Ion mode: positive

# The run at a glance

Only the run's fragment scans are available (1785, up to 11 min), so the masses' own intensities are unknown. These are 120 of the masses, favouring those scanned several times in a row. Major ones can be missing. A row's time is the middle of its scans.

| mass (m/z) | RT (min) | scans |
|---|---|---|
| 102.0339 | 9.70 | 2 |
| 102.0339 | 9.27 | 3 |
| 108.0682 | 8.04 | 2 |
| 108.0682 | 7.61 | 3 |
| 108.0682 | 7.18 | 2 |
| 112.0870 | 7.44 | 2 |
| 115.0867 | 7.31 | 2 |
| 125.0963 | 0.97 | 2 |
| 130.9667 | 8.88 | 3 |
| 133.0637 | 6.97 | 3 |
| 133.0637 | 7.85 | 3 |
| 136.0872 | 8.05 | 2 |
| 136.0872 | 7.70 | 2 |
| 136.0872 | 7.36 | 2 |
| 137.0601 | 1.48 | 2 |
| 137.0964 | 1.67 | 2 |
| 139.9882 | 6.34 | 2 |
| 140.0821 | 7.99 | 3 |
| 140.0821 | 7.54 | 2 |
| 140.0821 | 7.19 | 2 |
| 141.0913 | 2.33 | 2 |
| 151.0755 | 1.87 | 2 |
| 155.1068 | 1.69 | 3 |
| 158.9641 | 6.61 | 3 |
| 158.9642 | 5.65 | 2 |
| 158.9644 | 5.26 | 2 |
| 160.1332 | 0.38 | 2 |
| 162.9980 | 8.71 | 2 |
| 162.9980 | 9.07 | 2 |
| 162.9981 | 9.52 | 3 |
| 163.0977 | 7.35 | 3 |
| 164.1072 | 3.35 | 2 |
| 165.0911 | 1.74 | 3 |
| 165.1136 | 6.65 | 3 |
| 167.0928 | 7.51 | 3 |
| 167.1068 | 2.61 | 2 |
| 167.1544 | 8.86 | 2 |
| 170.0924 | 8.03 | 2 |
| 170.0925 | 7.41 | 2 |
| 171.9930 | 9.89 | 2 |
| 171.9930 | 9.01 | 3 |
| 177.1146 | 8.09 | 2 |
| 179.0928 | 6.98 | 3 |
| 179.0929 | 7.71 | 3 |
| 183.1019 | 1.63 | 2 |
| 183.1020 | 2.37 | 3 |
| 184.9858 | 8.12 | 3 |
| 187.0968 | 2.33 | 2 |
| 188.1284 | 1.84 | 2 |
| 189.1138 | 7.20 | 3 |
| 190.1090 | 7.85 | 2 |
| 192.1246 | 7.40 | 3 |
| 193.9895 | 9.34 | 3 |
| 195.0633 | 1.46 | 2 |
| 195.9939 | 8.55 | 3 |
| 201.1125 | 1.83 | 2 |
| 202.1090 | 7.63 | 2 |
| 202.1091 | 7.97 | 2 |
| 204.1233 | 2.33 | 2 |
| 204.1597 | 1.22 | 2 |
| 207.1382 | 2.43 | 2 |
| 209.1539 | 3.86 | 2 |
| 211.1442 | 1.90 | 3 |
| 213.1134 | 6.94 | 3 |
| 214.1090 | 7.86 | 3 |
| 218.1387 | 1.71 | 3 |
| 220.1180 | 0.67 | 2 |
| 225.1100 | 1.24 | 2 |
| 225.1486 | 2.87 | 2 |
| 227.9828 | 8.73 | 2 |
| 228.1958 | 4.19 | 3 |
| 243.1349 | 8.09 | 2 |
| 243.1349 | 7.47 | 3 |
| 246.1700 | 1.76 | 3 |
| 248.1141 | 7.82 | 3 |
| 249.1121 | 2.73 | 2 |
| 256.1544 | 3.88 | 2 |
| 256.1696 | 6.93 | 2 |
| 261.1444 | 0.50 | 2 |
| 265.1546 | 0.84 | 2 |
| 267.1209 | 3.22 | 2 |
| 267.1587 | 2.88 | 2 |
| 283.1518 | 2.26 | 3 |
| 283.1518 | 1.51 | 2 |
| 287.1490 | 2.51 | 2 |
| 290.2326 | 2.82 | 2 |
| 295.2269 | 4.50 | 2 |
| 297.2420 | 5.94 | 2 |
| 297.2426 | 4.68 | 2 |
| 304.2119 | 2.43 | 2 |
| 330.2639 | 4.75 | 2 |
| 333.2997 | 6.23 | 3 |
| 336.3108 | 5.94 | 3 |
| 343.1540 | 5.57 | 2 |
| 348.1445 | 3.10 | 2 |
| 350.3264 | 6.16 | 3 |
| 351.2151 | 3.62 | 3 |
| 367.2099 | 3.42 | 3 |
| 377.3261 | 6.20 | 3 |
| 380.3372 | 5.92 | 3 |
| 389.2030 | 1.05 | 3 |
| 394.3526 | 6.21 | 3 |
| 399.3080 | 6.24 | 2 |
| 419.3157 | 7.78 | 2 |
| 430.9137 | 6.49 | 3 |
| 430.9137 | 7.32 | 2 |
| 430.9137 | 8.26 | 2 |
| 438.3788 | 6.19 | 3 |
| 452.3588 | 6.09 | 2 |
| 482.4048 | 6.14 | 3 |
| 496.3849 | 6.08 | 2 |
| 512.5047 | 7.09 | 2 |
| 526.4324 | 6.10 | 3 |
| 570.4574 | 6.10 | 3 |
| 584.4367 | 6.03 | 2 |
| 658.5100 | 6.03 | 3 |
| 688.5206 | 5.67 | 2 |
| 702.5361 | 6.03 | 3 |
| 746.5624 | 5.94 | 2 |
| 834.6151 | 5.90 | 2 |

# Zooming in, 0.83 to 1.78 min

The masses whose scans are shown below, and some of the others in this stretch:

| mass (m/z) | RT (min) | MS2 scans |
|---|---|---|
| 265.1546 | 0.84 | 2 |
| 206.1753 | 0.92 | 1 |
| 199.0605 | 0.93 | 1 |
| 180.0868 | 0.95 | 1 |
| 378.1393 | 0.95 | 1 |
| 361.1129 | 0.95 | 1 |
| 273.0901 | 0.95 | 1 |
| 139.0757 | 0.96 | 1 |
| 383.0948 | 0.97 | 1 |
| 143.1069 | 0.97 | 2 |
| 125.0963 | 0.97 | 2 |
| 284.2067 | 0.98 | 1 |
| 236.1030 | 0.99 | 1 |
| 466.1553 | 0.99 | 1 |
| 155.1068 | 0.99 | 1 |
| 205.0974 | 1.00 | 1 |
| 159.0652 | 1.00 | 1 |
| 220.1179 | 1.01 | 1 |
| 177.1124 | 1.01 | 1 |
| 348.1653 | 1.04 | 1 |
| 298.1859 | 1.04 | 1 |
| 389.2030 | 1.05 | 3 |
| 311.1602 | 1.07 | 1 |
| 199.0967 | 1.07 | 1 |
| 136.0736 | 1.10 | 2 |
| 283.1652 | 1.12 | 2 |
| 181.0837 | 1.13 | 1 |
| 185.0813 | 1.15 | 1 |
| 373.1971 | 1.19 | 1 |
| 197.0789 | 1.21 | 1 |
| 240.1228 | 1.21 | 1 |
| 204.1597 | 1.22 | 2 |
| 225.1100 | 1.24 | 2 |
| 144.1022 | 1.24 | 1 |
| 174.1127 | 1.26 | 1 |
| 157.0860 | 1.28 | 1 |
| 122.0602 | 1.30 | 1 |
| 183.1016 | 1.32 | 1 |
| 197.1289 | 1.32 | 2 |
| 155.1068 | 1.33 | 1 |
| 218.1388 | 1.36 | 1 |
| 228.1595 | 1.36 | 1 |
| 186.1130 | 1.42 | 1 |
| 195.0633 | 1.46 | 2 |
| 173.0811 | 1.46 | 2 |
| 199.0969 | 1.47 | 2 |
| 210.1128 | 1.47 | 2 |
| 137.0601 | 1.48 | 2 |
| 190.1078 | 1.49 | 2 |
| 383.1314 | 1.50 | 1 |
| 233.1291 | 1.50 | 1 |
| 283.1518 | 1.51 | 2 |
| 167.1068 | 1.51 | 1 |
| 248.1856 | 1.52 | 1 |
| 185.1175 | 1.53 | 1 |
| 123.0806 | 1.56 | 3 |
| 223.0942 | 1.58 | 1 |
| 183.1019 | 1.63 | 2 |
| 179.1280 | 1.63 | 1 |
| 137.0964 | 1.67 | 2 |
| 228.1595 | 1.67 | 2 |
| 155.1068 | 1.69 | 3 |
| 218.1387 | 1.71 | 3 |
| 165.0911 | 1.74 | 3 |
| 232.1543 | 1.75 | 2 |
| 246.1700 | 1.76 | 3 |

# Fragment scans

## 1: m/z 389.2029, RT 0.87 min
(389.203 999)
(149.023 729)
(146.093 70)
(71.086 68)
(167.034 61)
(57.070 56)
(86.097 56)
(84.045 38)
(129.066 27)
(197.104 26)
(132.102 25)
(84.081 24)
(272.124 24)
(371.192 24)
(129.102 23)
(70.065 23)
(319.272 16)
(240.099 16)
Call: Ion C16H29N4O7+, likely [M+H]+ of C16H28N4O7; structure open. This scan alone may not settle the call. (p = 0.91).
Structure candidates for C16H28N4O7 [M+H]+, most likely first: 0.16 Glu-Gln-Leu, CC(C)CC(NC(=O)C(CCC(N)=O)NC(=O)C(N)CCC(=O)O)C(=O)O | 0.06 Gln-Glu-Leu, CC(C)CC(NC(=O)C(CCC(=O)O)NC(=O)C(N)CCC(N)=O)C(=O)O | 0.03 Glu-Gln-Ile, CCC(C)C(NC(=O)C(CCC(N)=O)NC(=O)C(N)CCC(=O)O)C(=O)O | 0.75 something else
Peaks: m/z 389.203 C16H29N4O7+ (precursor) | m/z 167.034 C8H7O4+ | m/z 149.023 C8H5O3+ | m/z 146.093 C5H12N3O2+ | m/z 86.097 C5H12N+ | m/z 84.045 C4H6NO+ | m/z 71.086 C5H11+ | m/z 57.070 C4H9+

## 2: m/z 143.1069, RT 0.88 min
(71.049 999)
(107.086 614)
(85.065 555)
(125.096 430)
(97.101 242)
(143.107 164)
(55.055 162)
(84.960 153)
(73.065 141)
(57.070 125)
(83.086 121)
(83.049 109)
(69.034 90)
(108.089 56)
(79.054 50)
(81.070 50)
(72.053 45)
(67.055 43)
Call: The ion is C8H15O2+. (p = 1.00).
Peaks: m/z 143.107 C8H15O2+ (precursor) | m/z 125.096 C8H13O+ | m/z 107.086 C8H11+ | m/z 97.101 C7H13+ | m/z 85.065 C5H9O+ | m/z 83.086 C6H11+ | m/z 83.049 C5H7O+ | m/z 81.070 C6H9+ | m/z 79.054 C6H7+ | m/z 73.065 C4H9O+ | m/z 71.049 C4H7O+ | m/z 69.034 C4H5O+ | m/z 67.055 C5H7+ | m/z 57.070 C4H9+ | m/z 55.055 C4H7+

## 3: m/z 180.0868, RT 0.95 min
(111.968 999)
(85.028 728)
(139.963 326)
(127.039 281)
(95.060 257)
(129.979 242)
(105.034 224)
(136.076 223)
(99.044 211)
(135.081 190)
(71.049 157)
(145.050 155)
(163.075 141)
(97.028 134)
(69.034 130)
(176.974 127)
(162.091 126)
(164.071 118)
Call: Ion C6H14NO5+, likely [M+NH4]+ of C6H10O5; structure open. Some main peaks are unassigned, so the spectrum may be mixed.

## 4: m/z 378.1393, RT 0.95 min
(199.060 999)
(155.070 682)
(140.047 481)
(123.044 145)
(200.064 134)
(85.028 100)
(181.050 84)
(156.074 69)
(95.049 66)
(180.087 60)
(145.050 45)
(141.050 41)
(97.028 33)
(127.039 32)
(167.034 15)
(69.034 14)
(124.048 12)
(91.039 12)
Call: Glucosyringic acid, COc1cc(C(=O)O)cc(OC)c1OC1OC(CO)C(O)C(O)C1O or a close isomer (C15H20O10, [M+NH4]+). (p = 0.94).
Structure candidates for C15H20O10 [M+NH4]+, most likely first: 0.40 Glucosyringic acid, COc1cc(C(=O)O)cc(OC)c1OC1OC(CO)C(O)C(O)C1O | 0.12 Benzoic acid + 1O, 2MeO, O-Hex, COc1cc(C(=O)OC2OC(CO)C(O)C(O)C2O)cc(OC)c1O | 0.48 something else
Peaks: m/z 199.060 C9H11O5+ | m/z 181.050 C9H9O4+ | m/z 180.087 C6H14NO5+ | m/z 155.070 C8H11O3+ | m/z 145.050 C6H9O4+ | m/z 140.047 C7H8O3+• | m/z 123.044 C7H7O2+ | m/z 95.049 C6H7O+ | m/z 85.028 C4H5O2+

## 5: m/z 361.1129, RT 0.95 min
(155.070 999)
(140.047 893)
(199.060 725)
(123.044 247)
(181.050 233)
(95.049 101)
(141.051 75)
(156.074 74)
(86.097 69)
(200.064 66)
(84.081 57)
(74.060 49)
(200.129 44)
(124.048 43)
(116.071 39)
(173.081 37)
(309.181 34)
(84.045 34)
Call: Elutes with scan 4, and the two masses fit one molecule, C15H20O10, as [M+NH4]+ there and [M+H]+ here. The ion is then C15H21O10+.
Structure candidates for C15H20O10 [M+H]+, most likely first: 0.29 Benzoic acid + 1O, 2MeO, O-Hex, COc1cc(C(=O)OC2OC(CO)C(O)C(O)C2O)cc(OC)c1O | 0.13 Glucosyringic acid, COc1cc(C(=O)O)cc(OC)c1OC1OC(CO)C(O)C(O)C1O | 0.58 something else
Peaks: m/z 199.060 C9H11O5+ | m/z 181.050 C9H9O4+ | m/z 155.070 C8H11O3+ | m/z 140.047 C7H8O3+• | m/z 123.044 C7H7O2+ | m/z 95.049 C6H7O+

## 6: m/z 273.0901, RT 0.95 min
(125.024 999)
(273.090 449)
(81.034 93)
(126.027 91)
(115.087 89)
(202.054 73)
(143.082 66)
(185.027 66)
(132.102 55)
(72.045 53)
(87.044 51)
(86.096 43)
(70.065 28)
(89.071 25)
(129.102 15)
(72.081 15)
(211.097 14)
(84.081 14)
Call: Best ion formula, uncertain: C11H17N2O4S+. (p = 0.51).
Peaks: m/z 273.090 C11H17N2O4S+ (precursor) | m/z 202.054 C8H12NO3S+ | m/z 185.027 C8H9O3S+ | m/z 143.082 C6H11N2O2+ | m/z 132.102 C6H14NO2+ | m/z 125.024 C6H5O3+ | m/z 115.087 C5H11N2O+ | m/z 87.044 C4H7O2+ | m/z 86.096 C5H12N+ | m/z 81.034 C5H5O+ | m/z 72.045 C3H6NO+

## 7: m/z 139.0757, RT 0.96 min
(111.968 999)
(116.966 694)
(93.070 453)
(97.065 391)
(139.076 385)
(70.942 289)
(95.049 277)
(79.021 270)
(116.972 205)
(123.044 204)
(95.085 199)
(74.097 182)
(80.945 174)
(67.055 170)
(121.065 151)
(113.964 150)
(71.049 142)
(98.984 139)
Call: Best ion formula, uncertain: C8H11O2+. Another ion of the same compound would help confirm this.

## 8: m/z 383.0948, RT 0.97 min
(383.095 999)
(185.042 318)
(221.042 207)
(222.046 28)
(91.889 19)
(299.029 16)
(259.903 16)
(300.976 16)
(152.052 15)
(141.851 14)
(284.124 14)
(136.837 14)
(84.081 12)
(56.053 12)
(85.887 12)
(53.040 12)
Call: Appears at about the same time as scan 4, and together they fit one molecule, C15H20O10, as [M+NH4]+ there and [M+Na]+ here. Without that clue: [M+Na]+ of C15H20O10; probably Benzoic acid + 1O, 2MeO, O-Hex, COc1cc(C(=O)OC2OC(CO)C(O)C(O)C2O)cc(OC)c1O or a near isomer. (p = 0.78). Class: Tannins.
Structure candidates for C15H20O10 [M+Na]+, most likely first: 0.13 Benzoic acid + 1O, 2MeO, O-Hex, COc1cc(C(=O)OC2OC(CO)C(O)C(O)C2O)cc(OC)c1O | 0.04 Glucosyringic acid, COc1cc(C(=O)O)cc(OC)c1OC1OC(CO)C(O)C(O)C1O | 0.83 something else
Peaks: m/z 383.095 C15H20NaO10+ (precursor) | m/z 221.042 C9H10NaO5+ | m/z 185.042 C6H10NaO5+

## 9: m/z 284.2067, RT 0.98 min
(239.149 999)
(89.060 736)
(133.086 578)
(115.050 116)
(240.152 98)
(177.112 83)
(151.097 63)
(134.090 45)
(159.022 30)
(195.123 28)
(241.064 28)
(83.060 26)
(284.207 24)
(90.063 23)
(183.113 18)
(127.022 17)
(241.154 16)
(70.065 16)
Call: Tentatively 3,6,9,12,15-Pentaoxaheptadecan-1-ol, CCOCCOCCOCCOCCOCCO (C12H26O6, [M+NH4]+). (p = 0.54).
Structure candidates for C12H26O6 [M+NH4]+, most likely first: 0.54 3,6,9,12,15-Pentaoxaheptadecan-1-ol, CCOCCOCCOCCOCCOCCO | 0.46 something else
Peaks: m/z 284.207 C12H30NO6+ (precursor) | m/z 239.149 C10H23O6+ | m/z 151.097 C6H15O4+ | m/z 133.086 C6H13O3+ | m/z 89.060 C4H9O2+

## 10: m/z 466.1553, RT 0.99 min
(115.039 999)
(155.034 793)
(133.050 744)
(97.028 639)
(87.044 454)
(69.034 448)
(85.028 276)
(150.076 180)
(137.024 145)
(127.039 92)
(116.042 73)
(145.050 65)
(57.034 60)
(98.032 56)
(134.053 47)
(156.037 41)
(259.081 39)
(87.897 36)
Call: The ion is C18H28NO13+. (p = 1.00).
Peaks: m/z 155.034 C7H7O4+ | m/z 150.076 C5H12NO4+ | m/z 145.050 C6H9O4+ | m/z 137.024 C7H5O3+ | m/z 133.050 C5H9O4+ | m/z 127.039 C6H7O3+ | m/z 115.039 C5H7O3+ | m/z 97.028 C5H5O2+ | m/z 87.044 C4H7O2+ | m/z 85.028 C4H5O2+ | m/z 69.034 C4H5O+ | m/z 57.034 C3H5O+

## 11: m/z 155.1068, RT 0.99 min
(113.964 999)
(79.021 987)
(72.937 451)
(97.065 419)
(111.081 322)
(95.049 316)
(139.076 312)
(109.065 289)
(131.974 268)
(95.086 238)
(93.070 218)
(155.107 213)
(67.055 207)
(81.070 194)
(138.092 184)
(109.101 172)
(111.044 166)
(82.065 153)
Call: Losses from the precursor: CH2O2 to 109.101, C2H6O to 109.065, C2H4O2 to 95.086. Low-mass fragments fit 139.076 C8H11O2+, 111.081 C7H11O+, 111.044 C6H7O2+, 109.101 C8H13+, 109.065 C7H9O+, 97.065 C6H9O+, 95.086 C7H11+, 95.049 C6H7O+, 93.070 C7H9+, 82.065 C5H8N+, 81.070 C6H9+, 67.055 C5H7+.

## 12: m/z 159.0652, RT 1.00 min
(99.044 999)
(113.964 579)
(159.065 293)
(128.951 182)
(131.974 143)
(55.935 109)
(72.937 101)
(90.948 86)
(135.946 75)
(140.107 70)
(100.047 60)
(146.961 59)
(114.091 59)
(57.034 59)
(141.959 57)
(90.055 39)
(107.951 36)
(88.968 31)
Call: Best ion formula, uncertain: C7H11O4+.

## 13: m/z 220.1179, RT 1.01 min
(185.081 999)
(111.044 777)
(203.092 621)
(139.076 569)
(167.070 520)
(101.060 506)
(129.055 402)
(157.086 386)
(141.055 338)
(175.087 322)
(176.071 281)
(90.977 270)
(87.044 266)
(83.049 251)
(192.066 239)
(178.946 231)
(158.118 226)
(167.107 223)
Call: The ion is C9H18NO5+. (p = 1.00).
Peaks: m/z 203.092 C9H15O5+ | m/z 185.081 C9H13O4+ | m/z 167.070 C9H11O3+ | m/z 158.118 C8H16NO2+ | m/z 157.086 C8H13O3+ | m/z 141.055 C7H9O3+ | m/z 139.076 C8H11O2+ | m/z 129.055 C6H9O3+ | m/z 111.044 C6H7O2+ | m/z 101.060 C5H9O2+ | m/z 87.044 C4H7O2+ | m/z 83.049 C5H7O+

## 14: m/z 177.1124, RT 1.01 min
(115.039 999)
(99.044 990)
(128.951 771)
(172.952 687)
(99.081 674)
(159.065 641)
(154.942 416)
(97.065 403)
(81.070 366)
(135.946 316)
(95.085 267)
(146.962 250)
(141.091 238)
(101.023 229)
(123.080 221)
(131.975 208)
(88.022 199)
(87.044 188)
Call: Best ion formula, uncertain: C8H17O4+. (p = 0.83).
Structure candidates for C8H16O4 [M+H]+, most likely first: 0.14 3,8-dihydroxyoctanoic acid, O=C(O)CC(O)CCCCCO | 0.05 2-propan-2-yloxane-3,4,5-triol, CC(C)C1OCC(O)C(O)C1O | 0.81 something else
Peaks: m/z 141.091 C8H13O2+ | m/z 123.080 C8H11O+ | m/z 115.039 C5H7O3+ | m/z 99.081 C6H11O+ | m/z 99.044 C5H7O2+ | m/z 97.065 C6H9O+ | m/z 95.085 C7H11+ | m/z 87.044 C4H7O2+ | m/z 81.070 C6H9+

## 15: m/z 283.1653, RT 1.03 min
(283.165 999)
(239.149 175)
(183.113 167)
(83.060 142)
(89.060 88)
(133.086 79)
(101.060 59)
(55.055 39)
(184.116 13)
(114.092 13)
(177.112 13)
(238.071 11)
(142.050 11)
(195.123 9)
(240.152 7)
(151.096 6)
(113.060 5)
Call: Best ion formula, uncertain: C14H23N2O4+. Another ion of the same compound would help confirm this. (p = 0.61).
Peaks: m/z 283.165 C14H23N2O4+ (precursor) | m/z 183.113 C9H15N2O2+ | m/z 142.050 C6H8NO3+ | m/z 114.092 C6H12NO+ | m/z 101.060 C5H9O2+ | m/z 83.060 C4H7N2+ | m/z 55.055 C4H7+

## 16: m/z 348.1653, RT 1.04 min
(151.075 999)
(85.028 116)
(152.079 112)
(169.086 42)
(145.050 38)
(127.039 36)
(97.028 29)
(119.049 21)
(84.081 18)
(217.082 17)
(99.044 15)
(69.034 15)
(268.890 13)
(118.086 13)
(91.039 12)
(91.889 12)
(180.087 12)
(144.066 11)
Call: [M+NH4]+ of C15H22O8; probably COc1cc(CCO)ccc1OC1OC(CO)C(O)C(O)C1O or a near isomer. (p = 0.80). Class: Organooxygen compounds.
Structure candidates for C15H22O8 [M+NH4]+, most likely first: 0.12 COc1cc(CCO)ccc1OC1OC(CO)C(O)C(O)C1O | 0.08 COc1cc(CCOC2OC(CO)C(O)C(O)C2O)ccc1O | 0.03 COc1ccc(CCO)cc1OC1OC(CO)C(O)C(O)C1O (in silico) | 0.77 something else
Peaks: m/z 169.086 C9H13O3+ | m/z 151.075 C9H11O2+ | m/z 85.028 C4H5O2+

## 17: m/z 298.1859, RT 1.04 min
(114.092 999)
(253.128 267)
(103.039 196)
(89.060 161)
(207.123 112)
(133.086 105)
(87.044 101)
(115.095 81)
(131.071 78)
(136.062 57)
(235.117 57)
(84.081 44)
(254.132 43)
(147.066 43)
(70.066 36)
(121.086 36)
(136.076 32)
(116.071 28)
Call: The ion is C12H28NO7+. This scan alone may not settle the call. (p = 0.92).
Peaks: m/z 253.128 C10H21O7+ | m/z 235.117 C10H19O6+ | m/z 207.123 C9H19O5+ | m/z 147.066 C6H11O4+ | m/z 133.086 C6H13O3+ | m/z 131.071 C6H11O3+ | m/z 103.039 C4H7O3+ | m/z 89.060 C4H9O2+ | m/z 87.044 C4H7O2+

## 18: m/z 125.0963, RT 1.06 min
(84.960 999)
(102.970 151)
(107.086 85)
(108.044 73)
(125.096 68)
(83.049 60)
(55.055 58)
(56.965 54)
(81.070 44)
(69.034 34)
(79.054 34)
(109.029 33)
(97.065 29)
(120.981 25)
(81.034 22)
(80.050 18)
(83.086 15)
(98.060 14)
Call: Ion C8H13O+, likely [M+H]+ of C8H12O; structure open. Some main peaks are unassigned, so the spectrum may be mixed.

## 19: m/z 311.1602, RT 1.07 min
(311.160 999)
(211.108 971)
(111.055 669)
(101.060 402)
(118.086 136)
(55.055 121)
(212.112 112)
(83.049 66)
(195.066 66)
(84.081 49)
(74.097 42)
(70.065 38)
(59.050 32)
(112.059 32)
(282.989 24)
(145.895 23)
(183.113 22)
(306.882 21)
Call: Ion C15H23N2O5+, likely [M+H]+ of C15H22N2O5; structure open. This scan alone may not settle the call. (p = 0.72).
Peaks: m/z 311.160 C15H23N2O5+ (precursor) | m/z 211.108 C10H15N2O3+ | m/z 195.066 C10H11O4+ | m/z 118.086 C5H12NO2+ | m/z 111.055 C5H7N2O+ | m/z 101.060 C5H9O2+ | m/z 84.081 C5H10N+ | m/z 83.049 C5H7O+ | m/z 74.097 C4H12N+ | m/z 55.055 C4H7+

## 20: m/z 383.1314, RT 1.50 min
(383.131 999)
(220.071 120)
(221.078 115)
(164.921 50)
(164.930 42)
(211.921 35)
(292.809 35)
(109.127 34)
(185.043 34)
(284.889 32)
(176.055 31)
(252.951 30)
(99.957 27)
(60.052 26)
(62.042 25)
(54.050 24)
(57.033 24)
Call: Ion C16H24NaO9+, likely [M+Na]+ of C16H24O9; structure open.

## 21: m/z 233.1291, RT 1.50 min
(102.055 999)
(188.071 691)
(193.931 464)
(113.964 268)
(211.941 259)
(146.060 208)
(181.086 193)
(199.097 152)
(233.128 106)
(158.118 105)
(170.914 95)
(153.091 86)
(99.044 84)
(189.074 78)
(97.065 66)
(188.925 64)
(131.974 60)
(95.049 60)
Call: Likely 2-(dimethylamino)-3-(1H-indol-3-yl)propanoic acid, CN(C)C(Cc1c[nH]c2ccccc12)C(=O)O (C13H16N2O2, [M+H]+). (p = 0.72).
Structure candidates for C13H16N2O2 [M+H]+, most likely first: 0.72 2-(dimethylamino)-3-(1H-indol-3-yl)propanoic acid, CN(C)C(Cc1c[nH]c2ccccc12)C(=O)O | 0.28 something else
Peaks: m/z 233.128 C13H17N2O2+ (precursor) | m/z 188.071 C11H10NO2+ | m/z 153.091 C9H13O2+ | m/z 146.060 C9H8NO+ | m/z 102.055 C4H8NO2+ | m/z 99.044 C5H7O2+ | m/z 97.065 C6H9O+ | m/z 95.049 C6H7O+

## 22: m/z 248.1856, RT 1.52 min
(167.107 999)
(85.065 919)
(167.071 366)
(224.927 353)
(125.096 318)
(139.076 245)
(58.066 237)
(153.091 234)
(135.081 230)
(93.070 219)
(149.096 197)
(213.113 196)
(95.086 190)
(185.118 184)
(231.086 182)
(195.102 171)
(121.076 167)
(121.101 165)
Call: Best ion formula, uncertain: C12H26NO4+. (p = 0.59).
Peaks: m/z 185.118 C10H17O3+ | m/z 167.107 C10H15O2+ | m/z 153.091 C9H13O2+ | m/z 149.096 C10H13O+ | m/z 135.081 C9H11O+ | m/z 125.096 C8H13O+ | m/z 121.101 C9H13+ | m/z 95.086 C7H11+ | m/z 93.070 C7H9+ | m/z 85.065 C5H9O+

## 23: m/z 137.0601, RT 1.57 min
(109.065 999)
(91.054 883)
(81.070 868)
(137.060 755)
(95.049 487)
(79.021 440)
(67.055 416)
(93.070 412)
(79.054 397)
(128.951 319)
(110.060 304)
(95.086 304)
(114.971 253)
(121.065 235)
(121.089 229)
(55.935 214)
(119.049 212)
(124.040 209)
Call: The ion is C8H9O2+. (p = 1.00).
Peaks: m/z 137.060 C8H9O2+ (precursor) | m/z 119.049 C8H7O+ | m/z 109.065 C7H9O+ | m/z 95.049 C6H7O+ | m/z 93.070 C7H9+ | m/z 91.054 C7H7+ | m/z 81.070 C6H9+ | m/z 79.054 C6H7+ | m/z 67.055 C5H7+

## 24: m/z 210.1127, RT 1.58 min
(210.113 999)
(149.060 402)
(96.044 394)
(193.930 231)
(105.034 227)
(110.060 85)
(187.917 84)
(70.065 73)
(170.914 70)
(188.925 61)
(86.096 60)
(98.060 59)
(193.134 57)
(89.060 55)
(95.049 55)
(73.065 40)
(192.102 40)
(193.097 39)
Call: The ion is C11H16NO3+. (p = 0.96).
Structure candidates for C11H15NO3 [M+H]+, most likely first: 0.10 N,N-bis(2-hydroxyethyl)benzamide, O=C(c1ccccc1)N(CCO)CCO | 0.90 something else
Peaks: m/z 210.113 C11H16NO3+ (precursor) | m/z 192.102 C11H14NO2+ | m/z 149.060 C9H9O2+ | m/z 110.060 C6H8NO+ | m/z 105.034 C7H5O+ | m/z 98.060 C5H8NO+ | m/z 96.044 C5H6NO+ | m/z 95.049 C6H7O+ | m/z 86.096 C5H12N+ | m/z 73.065 C4H9O+ | m/z 70.065 C4H8N+

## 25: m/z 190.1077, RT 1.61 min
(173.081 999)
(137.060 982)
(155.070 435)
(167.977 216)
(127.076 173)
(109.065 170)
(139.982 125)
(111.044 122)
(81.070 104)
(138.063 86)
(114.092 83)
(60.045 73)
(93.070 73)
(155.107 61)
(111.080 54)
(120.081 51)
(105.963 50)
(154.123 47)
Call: The ion is C8H16NO4+. (p = 1.00).
Peaks: m/z 173.081 C8H13O4+ | m/z 155.070 C8H11O3+ | m/z 137.060 C8H9O2+ | m/z 127.076 C7H11O2+ | m/z 111.080 C7H11O+ | m/z 111.044 C6H7O2+ | m/z 109.065 C7H9O+ | m/z 93.070 C7H9+ | m/z 81.070 C6H9+

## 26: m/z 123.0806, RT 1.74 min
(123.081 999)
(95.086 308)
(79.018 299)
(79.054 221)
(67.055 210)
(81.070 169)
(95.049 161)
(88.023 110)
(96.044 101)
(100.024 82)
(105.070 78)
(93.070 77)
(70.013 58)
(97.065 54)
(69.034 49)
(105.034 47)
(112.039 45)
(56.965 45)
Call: The ion is C8H11O+. (p = 1.00).
Peaks: m/z 123.081 C8H11O+ (precursor) | m/z 105.070 C8H9+ | m/z 97.065 C6H9O+ | m/z 95.086 C7H11+ | m/z 95.049 C6H7O+ | m/z 93.070 C7H9+ | m/z 81.070 C6H9+ | m/z 79.054 C6H7+ | m/z 79.018 C5H3O+ | m/z 69.034 C4H5O+ | m/z 67.055 C5H7+

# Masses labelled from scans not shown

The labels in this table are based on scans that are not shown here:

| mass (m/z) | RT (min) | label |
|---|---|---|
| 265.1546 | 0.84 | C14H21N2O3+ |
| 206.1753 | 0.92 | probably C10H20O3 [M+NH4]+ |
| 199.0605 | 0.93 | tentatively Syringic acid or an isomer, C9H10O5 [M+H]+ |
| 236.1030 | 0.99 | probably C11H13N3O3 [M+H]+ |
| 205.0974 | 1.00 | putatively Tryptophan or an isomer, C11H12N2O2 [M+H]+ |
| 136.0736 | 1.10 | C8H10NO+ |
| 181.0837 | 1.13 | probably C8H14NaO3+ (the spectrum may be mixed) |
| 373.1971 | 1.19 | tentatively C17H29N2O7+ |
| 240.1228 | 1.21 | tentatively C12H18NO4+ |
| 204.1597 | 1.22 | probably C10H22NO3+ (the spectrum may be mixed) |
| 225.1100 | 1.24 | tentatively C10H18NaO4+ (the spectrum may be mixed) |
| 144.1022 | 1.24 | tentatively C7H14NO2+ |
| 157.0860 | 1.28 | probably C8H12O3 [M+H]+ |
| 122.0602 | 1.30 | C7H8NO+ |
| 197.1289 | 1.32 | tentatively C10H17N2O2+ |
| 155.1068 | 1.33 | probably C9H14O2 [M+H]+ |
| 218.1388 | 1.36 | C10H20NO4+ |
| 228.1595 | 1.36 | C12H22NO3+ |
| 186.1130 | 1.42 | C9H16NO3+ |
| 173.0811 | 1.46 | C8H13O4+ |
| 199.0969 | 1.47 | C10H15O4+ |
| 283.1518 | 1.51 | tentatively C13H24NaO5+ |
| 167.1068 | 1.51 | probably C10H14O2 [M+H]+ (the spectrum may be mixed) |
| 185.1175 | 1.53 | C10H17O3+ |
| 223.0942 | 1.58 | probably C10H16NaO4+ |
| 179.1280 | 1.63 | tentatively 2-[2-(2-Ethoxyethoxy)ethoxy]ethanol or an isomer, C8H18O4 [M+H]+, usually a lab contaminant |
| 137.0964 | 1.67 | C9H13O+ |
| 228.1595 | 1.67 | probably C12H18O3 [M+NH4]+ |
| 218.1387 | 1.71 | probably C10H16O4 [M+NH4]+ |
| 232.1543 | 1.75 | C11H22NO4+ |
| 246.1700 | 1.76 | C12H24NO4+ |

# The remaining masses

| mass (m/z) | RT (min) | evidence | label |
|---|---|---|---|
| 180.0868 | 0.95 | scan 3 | probably C6H10O5 [M+NH4]+ (the spectrum may be mixed) |
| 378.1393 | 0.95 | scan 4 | Glucosyringic acid or an isomer, C15H20O10 [M+NH4]+ |
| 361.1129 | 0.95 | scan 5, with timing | probably [M+H]+ of the molecule that gives 378.1393 (Glucosyringic acid or an isomer) |
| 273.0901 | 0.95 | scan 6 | tentatively C11H17N2O4S+ |
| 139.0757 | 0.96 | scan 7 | tentatively C8H11O2+ |
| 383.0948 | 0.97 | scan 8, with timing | likely Benzoic acid + 1O, 2MeO, O-Hex or an isomer, C15H20O10 [M+Na]+, though it may just be [M+Na]+ of the molecule that gives 378.1393 (Glucosyringic acid or an isomer) |
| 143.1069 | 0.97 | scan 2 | C8H15O2+ |
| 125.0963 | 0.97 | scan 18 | probably C8H12O [M+H]+ (the spectrum may be mixed) |
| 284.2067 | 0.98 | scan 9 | tentatively 3,6,9,12,15-Pentaoxaheptadecan-1-ol, C12H26O6 [M+NH4]+, usually a lab contaminant |
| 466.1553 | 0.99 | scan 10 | C18H28NO13+ |
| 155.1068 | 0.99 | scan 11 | unassigned |
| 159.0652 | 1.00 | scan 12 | tentatively C7H11O4+ |
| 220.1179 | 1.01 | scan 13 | C9H18NO5+ |
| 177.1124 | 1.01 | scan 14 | tentatively C8H17O4+ |
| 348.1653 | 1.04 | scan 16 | likely COc1cc(CCO)ccc1OC1OC(CO)C(O)C(O)C1O or an isomer, C15H22O8 [M+NH4]+ |
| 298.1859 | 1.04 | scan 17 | probably C12H28NO7+ |
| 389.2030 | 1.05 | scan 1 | probably C16H28N4O7 [M+H]+ |
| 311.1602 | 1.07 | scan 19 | probably C15H22N2O5 [M+H]+ |
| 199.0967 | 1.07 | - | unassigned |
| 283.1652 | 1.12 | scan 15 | tentatively C14H23N2O4+ |
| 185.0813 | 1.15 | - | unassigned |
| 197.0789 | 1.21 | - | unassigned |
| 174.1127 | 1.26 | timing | probably [M+NH4]+ of the molecule that gives 157.0860 (C8H12O3) |
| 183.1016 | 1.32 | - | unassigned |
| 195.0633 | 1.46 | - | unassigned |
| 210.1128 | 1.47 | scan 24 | C11H16NO3+ |
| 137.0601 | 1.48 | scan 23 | C8H9O2+ |
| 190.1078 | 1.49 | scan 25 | C8H16NO4+ |
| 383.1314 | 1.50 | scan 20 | probably C16H24O9 [M+Na]+ |
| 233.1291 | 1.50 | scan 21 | likely 2-(dimethylamino)-3-(1H-indol-3-yl)propanoic acid, C13H16N2O2 [M+H]+ |
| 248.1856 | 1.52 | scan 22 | tentatively C12H26NO4+ |
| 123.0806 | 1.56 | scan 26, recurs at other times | C8H11O+ (perhaps background, or a peak's tail) |
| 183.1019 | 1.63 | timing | probably [M+H-H2O]+ of the molecule that gives 218.1387 (C10H16O4) |
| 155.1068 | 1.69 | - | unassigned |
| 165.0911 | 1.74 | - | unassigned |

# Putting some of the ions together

- At 0.95 min, 2 masses probably come from one molecule, Glucosyringic acid or an isomer (C15H20O10): 378.1393 [M+NH4]+ and 361.1129 [M+H]+.
- At 1.28 min, 2 masses probably come from one molecule, C8H12O3: 157.0860 [M+H]+ and 174.1127 [M+NH4]+.
- At 1.71 min, 2 masses probably come from one molecule, C10H16O4: 218.1387 [M+NH4]+ and 183.1019 [M+H-H2O]+.